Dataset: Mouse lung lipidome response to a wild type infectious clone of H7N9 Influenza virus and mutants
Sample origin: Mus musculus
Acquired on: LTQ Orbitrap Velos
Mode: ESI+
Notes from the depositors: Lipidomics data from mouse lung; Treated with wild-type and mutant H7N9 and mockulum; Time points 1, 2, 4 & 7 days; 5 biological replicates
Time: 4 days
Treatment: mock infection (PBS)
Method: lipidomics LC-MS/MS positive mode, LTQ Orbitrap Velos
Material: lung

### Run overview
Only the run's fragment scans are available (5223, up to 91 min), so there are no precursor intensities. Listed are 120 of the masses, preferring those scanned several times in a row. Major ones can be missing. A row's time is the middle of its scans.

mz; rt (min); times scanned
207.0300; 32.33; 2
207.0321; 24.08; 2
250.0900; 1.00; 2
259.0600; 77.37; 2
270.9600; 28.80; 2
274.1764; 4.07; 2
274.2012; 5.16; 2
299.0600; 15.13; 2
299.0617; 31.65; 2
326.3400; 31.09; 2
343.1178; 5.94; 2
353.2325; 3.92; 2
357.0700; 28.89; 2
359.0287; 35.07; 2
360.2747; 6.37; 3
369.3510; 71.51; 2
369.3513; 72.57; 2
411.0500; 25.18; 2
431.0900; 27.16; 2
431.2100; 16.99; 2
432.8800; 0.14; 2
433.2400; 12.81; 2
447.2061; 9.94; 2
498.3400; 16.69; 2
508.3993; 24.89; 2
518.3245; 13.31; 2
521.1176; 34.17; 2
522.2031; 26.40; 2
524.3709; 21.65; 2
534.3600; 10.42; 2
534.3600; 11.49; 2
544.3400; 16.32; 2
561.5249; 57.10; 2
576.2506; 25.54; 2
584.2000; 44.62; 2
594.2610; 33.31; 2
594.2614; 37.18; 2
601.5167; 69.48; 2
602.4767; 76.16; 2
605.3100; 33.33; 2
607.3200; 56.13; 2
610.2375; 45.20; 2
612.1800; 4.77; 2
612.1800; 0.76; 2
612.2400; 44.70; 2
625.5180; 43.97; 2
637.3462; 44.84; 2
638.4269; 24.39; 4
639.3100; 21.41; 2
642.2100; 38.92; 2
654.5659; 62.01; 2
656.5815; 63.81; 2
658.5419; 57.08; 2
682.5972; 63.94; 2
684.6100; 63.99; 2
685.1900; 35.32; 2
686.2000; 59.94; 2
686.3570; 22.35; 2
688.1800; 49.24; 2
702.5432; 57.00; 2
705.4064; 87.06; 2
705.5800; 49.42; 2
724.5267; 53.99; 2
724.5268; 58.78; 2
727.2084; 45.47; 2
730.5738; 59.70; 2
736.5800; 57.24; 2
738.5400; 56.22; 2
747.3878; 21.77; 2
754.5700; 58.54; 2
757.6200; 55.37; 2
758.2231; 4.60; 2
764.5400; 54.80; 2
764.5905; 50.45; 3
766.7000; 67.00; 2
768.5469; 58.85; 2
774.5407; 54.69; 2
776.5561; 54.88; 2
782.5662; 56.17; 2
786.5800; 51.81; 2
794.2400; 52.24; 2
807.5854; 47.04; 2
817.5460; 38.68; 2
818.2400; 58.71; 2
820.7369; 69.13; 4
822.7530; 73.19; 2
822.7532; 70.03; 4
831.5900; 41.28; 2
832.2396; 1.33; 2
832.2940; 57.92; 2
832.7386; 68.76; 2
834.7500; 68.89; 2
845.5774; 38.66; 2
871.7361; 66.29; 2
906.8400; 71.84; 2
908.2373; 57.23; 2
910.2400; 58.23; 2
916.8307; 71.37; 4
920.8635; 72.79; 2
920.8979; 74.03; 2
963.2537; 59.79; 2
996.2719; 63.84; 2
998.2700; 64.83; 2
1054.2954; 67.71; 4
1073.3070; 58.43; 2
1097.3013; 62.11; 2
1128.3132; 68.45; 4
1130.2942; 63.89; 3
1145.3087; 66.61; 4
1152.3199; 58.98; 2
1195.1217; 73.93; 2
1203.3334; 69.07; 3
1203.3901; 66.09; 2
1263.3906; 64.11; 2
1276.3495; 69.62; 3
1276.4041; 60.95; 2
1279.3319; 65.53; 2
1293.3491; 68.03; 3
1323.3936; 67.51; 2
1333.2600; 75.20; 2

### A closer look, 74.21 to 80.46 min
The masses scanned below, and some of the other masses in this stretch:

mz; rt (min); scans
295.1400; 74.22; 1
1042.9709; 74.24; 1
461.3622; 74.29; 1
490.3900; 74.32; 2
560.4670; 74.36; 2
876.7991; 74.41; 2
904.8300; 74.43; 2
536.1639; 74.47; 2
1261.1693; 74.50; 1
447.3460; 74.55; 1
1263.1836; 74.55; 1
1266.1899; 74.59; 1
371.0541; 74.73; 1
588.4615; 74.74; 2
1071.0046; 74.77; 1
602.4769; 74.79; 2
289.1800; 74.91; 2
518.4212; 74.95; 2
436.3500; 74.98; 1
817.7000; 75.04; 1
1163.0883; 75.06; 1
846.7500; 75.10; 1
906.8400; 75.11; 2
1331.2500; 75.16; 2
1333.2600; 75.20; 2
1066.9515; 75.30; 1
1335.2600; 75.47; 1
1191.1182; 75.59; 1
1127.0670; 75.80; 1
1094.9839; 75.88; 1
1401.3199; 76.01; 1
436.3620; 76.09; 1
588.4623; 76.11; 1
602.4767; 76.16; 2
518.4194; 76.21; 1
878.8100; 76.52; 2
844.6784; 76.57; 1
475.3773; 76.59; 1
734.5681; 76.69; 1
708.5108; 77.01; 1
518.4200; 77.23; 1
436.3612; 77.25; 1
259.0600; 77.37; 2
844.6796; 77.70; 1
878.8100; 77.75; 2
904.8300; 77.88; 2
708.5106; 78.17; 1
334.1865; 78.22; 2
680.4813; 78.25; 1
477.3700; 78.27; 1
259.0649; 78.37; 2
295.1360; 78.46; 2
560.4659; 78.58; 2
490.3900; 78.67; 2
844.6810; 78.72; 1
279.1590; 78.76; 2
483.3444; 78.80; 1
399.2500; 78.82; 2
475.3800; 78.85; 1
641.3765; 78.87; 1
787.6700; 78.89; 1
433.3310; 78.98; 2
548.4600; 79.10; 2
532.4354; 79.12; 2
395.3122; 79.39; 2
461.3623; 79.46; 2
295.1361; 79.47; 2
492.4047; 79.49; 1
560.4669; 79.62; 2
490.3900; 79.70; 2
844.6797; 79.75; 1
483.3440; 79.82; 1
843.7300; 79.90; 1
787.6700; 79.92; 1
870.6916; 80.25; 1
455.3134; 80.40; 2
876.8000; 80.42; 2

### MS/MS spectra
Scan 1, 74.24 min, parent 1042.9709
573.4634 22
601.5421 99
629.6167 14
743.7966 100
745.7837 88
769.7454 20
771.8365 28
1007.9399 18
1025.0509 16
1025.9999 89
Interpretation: Ion formula probably C67H128NO6+.

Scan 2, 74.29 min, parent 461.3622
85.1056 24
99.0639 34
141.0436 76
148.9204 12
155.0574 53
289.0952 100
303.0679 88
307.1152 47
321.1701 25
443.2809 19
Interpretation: Composition C29H49O4+; not identified further. A better scan would help confirm this. Some main peaks are unassigned, so the spectrum may be mixed.

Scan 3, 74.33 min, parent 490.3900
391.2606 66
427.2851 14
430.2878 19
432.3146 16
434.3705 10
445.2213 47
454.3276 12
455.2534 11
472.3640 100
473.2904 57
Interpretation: Ion formula probably C30H52NO4+. A better scan would help confirm this. Some main peaks are unassigned, so the spectrum may be mixed.

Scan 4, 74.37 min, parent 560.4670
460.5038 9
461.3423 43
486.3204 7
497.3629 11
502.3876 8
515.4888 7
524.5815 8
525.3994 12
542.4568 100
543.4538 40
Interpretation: Ion formula probably C35H62NO4+.

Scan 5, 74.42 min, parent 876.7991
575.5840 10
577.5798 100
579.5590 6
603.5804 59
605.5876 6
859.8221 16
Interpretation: Composition C55H106NO6+; not identified further. Class: Glycerolipids. A better scan would help confirm this.

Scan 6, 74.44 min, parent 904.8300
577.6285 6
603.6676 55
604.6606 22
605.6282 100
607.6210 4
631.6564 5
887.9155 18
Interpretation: Composition C57H110NO6+; not identified further. A better scan would help confirm this.

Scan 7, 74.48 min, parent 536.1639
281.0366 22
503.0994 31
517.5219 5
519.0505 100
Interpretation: Likely siloxane background ion. A better scan would help confirm this.

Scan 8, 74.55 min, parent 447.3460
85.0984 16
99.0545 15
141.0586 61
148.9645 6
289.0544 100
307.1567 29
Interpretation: Ion formula probably C28H47O4+. Some main peaks are unassigned, so the spectrum may be mixed.

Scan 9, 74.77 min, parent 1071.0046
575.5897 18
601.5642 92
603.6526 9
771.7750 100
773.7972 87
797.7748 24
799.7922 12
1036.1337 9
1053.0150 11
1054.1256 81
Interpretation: Ion formula probably C69H132NO6+.
Peak assignments:
  797.7748 C54H101O3+
  799.7922 C54H103O3+

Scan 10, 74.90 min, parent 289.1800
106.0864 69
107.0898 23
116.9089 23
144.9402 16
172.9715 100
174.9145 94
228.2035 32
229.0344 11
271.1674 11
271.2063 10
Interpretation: Ion formula probably C18H25O3+. A better scan would help confirm this. Some main peaks are unassigned, so the spectrum may be mixed.

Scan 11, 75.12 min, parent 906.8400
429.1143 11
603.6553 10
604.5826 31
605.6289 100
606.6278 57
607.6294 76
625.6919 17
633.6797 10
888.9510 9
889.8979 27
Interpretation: Ion formula probably C57H110NO6+. What was isolated is the M+2 isotope of that ion.

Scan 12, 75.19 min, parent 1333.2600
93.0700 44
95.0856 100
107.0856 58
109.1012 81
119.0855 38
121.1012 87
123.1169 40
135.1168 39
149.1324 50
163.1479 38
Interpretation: Small ions: 163.1479 C12H19+, 149.1324 C11H17+, 135.1168 C10H15+, 123.1169 C9H15+, 121.1012 C9H13+, 119.0855 C9H11+, 109.1012 C8H13+, 107.0856 C8H11+, 95.0856 C7H11+, 93.0700 C7H9+. No confident formula. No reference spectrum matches.

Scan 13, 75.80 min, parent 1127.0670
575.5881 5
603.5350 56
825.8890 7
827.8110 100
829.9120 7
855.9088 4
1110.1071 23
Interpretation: Ion formula probably C73H140NO6+. Class: Glycerolipids.
Peak assignments:
  829.9120 C58H117O+

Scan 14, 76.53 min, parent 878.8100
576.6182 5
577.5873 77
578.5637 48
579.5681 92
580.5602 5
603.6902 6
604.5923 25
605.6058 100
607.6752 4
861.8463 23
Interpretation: Ion formula probably C55H106NO6+. What was isolated is the M+2 isotope of that ion.

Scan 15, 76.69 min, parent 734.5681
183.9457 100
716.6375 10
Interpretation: Composition C40H81NO8P+; not identified further. A better scan would help confirm this. Some main peaks are unassigned, so the spectrum may be mixed.

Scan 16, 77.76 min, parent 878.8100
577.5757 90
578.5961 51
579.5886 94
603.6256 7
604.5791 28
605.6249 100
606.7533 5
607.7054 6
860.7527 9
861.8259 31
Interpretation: Ion formula probably C55H106NO6+. What was isolated is the M+2 isotope of that ion.

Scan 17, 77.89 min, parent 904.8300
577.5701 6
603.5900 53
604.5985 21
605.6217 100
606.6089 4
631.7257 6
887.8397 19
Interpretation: Ion formula probably C57H110NO6+.
Peak assignments:
  605.6217 C41H81O2+

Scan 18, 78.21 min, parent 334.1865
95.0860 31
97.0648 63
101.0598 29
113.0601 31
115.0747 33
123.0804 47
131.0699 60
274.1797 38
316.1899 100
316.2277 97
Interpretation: Ion formula probably C15H28NO7+. The call may need more than this one scan.
Peak assignments:
  95.0860 C7H11+
  97.0648 C6H9O+
  101.0598 C5H9O2+
  113.0601 C6H9O2+
  115.0747 C6H11O2+
  123.0804 C8H11O+
  131.0699 C6H11O3+

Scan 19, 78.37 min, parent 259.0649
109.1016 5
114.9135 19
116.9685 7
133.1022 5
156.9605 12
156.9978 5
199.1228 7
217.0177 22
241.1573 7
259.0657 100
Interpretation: Neutral losses: C3H6 to 217.0177. Small ions: 109.1016 C8H13+. No confident formula. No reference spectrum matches.

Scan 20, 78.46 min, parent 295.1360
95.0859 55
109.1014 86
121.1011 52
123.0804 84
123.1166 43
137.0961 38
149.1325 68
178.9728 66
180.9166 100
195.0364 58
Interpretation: Small ions: 149.1325 C11H17+, 137.0961 C9H13O+, 123.1166 C9H15+, 121.1011 C9H13+, 109.1014 C8H13+, 95.0859 C7H11+. No confident formula. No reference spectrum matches.

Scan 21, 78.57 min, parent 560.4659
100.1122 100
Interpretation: Ion formula probably C35H62NO4+.
Peak assignments:
  100.1122 C6H14N+

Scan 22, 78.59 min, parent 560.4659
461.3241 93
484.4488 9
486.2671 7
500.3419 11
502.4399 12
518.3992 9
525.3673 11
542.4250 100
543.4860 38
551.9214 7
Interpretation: Ion formula probably C35H62NO4+. A better scan would help confirm this. Some main peaks are unassigned, so the spectrum may be mixed.

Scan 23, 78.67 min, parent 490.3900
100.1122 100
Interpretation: Ion formula probably C30H52NO4+.
Peak assignments:
  100.1122 C6H14N+

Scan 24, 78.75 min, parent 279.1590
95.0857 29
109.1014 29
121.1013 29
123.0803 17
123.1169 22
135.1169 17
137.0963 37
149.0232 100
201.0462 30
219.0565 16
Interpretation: Likely formula C16H22O4 ([M+H]+, ion C16H23O4+). Class: Benzene and substituted derivatives.
Possible structures for C16H22O4 [M+H]+ (probability):
  20% Dibutyl phthalate, CCCCOC(=O)c1ccccc1C(=O)OCCCC
  8% Diisobutyl phthalate, CC(C)COC(=O)c1ccccc1C(=O)OCC(C)C
  8% MEHP, CCCCC(CC)COC(=O)c1ccccc1C(=O)O
  5% Octyl hydrogen phthalate, CCCCCCCCOC(=O)c1ccccc1C(=O)O
  59% other
Peak assignments:
  95.0857 C7H11+ (loss of C9H12O4)
  109.1014 C8H13+ (loss of C8H10O4)
  121.1013 C9H13+ (loss of C7H10O4)
  123.0803 C8H11O+ (loss of C8H12O3)
  123.1169 C9H15+ (loss of C7H8O4)
  135.1169 C10H15+ (loss of C6H8O4)
  137.0963 C9H13O+ (loss of C7H10O3)
  149.0232 C8H5O3+ (loss of C8H18O)

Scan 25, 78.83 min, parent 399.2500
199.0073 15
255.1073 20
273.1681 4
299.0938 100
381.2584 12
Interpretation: Composition C18H40O7P+; not identified further. A better scan would help confirm this. Some main peaks are unassigned, so the spectrum may be mixed.

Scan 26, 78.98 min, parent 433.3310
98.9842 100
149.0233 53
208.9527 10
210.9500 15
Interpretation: Ion formula probably C27H45O4+. Some main peaks are unassigned, so the spectrum may be mixed.

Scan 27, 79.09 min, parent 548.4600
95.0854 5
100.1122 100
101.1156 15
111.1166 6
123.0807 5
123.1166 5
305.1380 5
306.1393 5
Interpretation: Small ions: 123.1166 C9H15+, 111.1166 C8H15+, 100.1122 C6H14N+, 95.0854 C7H11+. No confident formula. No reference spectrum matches.

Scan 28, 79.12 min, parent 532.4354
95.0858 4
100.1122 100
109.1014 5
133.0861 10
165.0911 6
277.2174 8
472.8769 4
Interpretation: Ion formula probably C33H58NO4+. A better scan would help confirm this.
Peak assignments:
  95.0858 C7H11+
  100.1122 C6H14N+
  109.1014 C8H13+
  165.0911 C10H13O2+
  277.2174 C18H29O2+

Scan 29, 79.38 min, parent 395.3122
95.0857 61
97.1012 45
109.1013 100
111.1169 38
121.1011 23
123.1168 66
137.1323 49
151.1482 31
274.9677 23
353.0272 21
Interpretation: Small ions: 151.1482 C11H19+, 137.1323 C10H17+, 123.1168 C9H15+, 121.1011 C9H13+, 111.1169 C8H15+, 109.1013 C8H13+, 97.1012 C7H13+, 95.0857 C7H11+. No confident formula. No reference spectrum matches.

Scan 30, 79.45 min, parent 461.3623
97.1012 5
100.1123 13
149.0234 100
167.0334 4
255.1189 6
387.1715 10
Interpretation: Likely formula C29H48O4 ([M+H]+, ion C29H49O4+). Class: Benzene and substituted derivatives.
Possible structures for C29H48O4 [M+H]+ (probability):
  16% 1-O-decyl 2-O-undecyl benzene-1,2-dicarboxylate, CCCCCCCCCCCOC(=O)c1ccccc1C(=O)OCCCCCCCCCC
  10% 2-henicosoxycarbonylbenzoic acid, CCCCCCCCCCCCCCCCCCCCCOC(=O)c1ccccc1C(=O)O
  3% 2-O-heptan-2-yl 1-O-tetradecyl benzene-1,2-dicarboxylate, CCCCCCCCCCCCCCOC(=O)c1ccccc1C(=O)OC(C)CCCCC
  71% other
Peak assignments:
  97.1012 C7H13+
  149.0234 C8H5O3+
  167.0334 C8H7O4+

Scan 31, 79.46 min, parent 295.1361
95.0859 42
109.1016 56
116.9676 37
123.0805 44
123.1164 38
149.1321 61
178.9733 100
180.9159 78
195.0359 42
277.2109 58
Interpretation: Small ions: 149.1321 C11H17+, 123.1164 C9H15+, 123.0805 C8H11O+, 109.1016 C8H13+, 95.0859 C7H11+. No confident formula. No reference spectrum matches.

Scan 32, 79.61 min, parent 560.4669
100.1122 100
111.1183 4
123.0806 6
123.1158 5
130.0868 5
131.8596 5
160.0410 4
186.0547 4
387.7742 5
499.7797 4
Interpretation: Composition C35H62NO4+; not identified further. A better scan would help confirm this.
Peak assignments:
  100.1122 C6H14N+
  123.0806 C8H11O+
  130.0868 C6H12NO2+
  186.0547 C11H8NO2+

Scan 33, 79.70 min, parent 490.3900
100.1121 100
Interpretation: Ion formula probably C30H52NO4+. A better scan would help confirm this.
Peak assignments:
  100.1121 C6H14N+

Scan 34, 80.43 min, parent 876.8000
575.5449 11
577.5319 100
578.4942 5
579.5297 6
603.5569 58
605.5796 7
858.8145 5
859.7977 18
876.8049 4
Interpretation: Composition C55H106NO6+; not identified further. A better scan would help confirm this.

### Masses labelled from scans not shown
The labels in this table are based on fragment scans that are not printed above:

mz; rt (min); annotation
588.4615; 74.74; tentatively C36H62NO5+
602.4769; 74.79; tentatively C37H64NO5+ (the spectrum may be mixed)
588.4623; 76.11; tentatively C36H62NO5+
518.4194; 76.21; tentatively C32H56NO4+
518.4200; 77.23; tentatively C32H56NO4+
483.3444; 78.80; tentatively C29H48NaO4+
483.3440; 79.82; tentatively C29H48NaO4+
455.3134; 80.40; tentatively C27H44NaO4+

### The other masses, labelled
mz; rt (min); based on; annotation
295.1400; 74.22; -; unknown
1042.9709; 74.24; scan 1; tentatively C67H128NO6+
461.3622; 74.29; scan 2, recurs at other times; probably C29H49O4+ (the spectrum may be mixed) (perhaps background, or a peak's tail)
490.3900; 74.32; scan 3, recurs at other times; tentatively C30H52NO4+ (the spectrum may be mixed) (perhaps background, or a peak's tail)
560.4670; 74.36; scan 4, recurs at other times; tentatively C35H62NO4+ (perhaps background, or a peak's tail)
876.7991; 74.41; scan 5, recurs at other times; probably C55H106NO6+ (perhaps background, or a peak's tail)
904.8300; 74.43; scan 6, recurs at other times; probably C57H110NO6+ (perhaps background, or a peak's tail)
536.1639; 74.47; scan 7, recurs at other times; probably a siloxane background ion (perhaps background, or a peak's tail)
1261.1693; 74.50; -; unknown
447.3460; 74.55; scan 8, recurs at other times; tentatively C28H47O4+ (the spectrum may be mixed) (perhaps background, or a peak's tail)
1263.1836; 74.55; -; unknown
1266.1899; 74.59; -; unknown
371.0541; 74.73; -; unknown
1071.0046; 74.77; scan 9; tentatively C69H132NO6+
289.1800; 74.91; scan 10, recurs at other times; tentatively C18H25O3+ (the spectrum may be mixed) (perhaps background, or a peak's tail)
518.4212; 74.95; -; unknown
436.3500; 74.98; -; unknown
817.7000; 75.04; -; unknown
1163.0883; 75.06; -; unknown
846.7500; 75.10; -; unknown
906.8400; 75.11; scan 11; perhaps an isotope peak of C57H110NO6+
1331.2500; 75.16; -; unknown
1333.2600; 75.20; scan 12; unknown
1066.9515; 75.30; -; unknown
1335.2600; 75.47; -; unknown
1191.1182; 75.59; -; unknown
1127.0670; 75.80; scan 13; tentatively C73H140NO6+
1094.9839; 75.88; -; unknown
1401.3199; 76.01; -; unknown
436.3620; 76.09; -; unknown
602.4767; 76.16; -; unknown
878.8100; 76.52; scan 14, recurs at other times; perhaps an isotope peak of C55H106NO6+ (perhaps background, or a peak's tail)
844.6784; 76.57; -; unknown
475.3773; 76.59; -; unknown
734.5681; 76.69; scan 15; probably C40H81NO8P+ (the spectrum may be mixed)
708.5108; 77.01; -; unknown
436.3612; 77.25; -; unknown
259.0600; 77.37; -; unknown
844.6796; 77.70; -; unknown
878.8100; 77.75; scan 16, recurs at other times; perhaps an isotope peak of C55H106NO6+ (perhaps background, or a peak's tail)
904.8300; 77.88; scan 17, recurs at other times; tentatively C57H110NO6+ (perhaps background, or a peak's tail)
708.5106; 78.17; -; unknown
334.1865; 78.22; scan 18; tentatively C15H28NO7+
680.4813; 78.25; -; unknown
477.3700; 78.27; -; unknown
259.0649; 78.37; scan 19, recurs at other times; unknown (perhaps background, or a peak's tail)
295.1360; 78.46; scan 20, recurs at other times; unknown (perhaps background, or a peak's tail)
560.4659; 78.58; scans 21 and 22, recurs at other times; tentatively C35H62NO4+ (perhaps background, or a peak's tail)
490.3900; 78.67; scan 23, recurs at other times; tentatively C30H52NO4+ (perhaps background, or a peak's tail)
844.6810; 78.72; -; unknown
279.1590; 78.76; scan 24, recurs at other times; probably C16H22O4 [M+H]+ (perhaps background, or a peak's tail)
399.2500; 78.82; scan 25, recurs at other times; probably C18H40O7P+ (the spectrum may be mixed) (perhaps background, or a peak's tail)
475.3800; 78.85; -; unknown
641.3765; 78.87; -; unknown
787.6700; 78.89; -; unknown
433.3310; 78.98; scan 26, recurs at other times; tentatively C27H45O4+ (the spectrum may be mixed) (perhaps background, or a peak's tail)
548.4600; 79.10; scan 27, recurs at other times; unknown (perhaps background, or a peak's tail)
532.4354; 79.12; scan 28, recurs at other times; tentatively C33H58NO4+ (perhaps background, or a peak's tail)
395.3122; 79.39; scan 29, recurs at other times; unknown (perhaps background, or a peak's tail)
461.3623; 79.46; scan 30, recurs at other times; probably C29H48O4 [M+H]+ (perhaps background, or a peak's tail)
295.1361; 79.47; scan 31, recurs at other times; unknown (perhaps background, or a peak's tail)
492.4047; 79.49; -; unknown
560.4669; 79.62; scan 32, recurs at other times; probably C35H62NO4+ (perhaps background, or a peak's tail)
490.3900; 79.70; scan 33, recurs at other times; tentatively C30H52NO4+ (perhaps background, or a peak's tail)
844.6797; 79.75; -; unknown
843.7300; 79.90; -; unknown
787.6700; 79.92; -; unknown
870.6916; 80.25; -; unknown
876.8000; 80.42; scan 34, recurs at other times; probably C55H106NO6+ (perhaps background, or a peak's tail)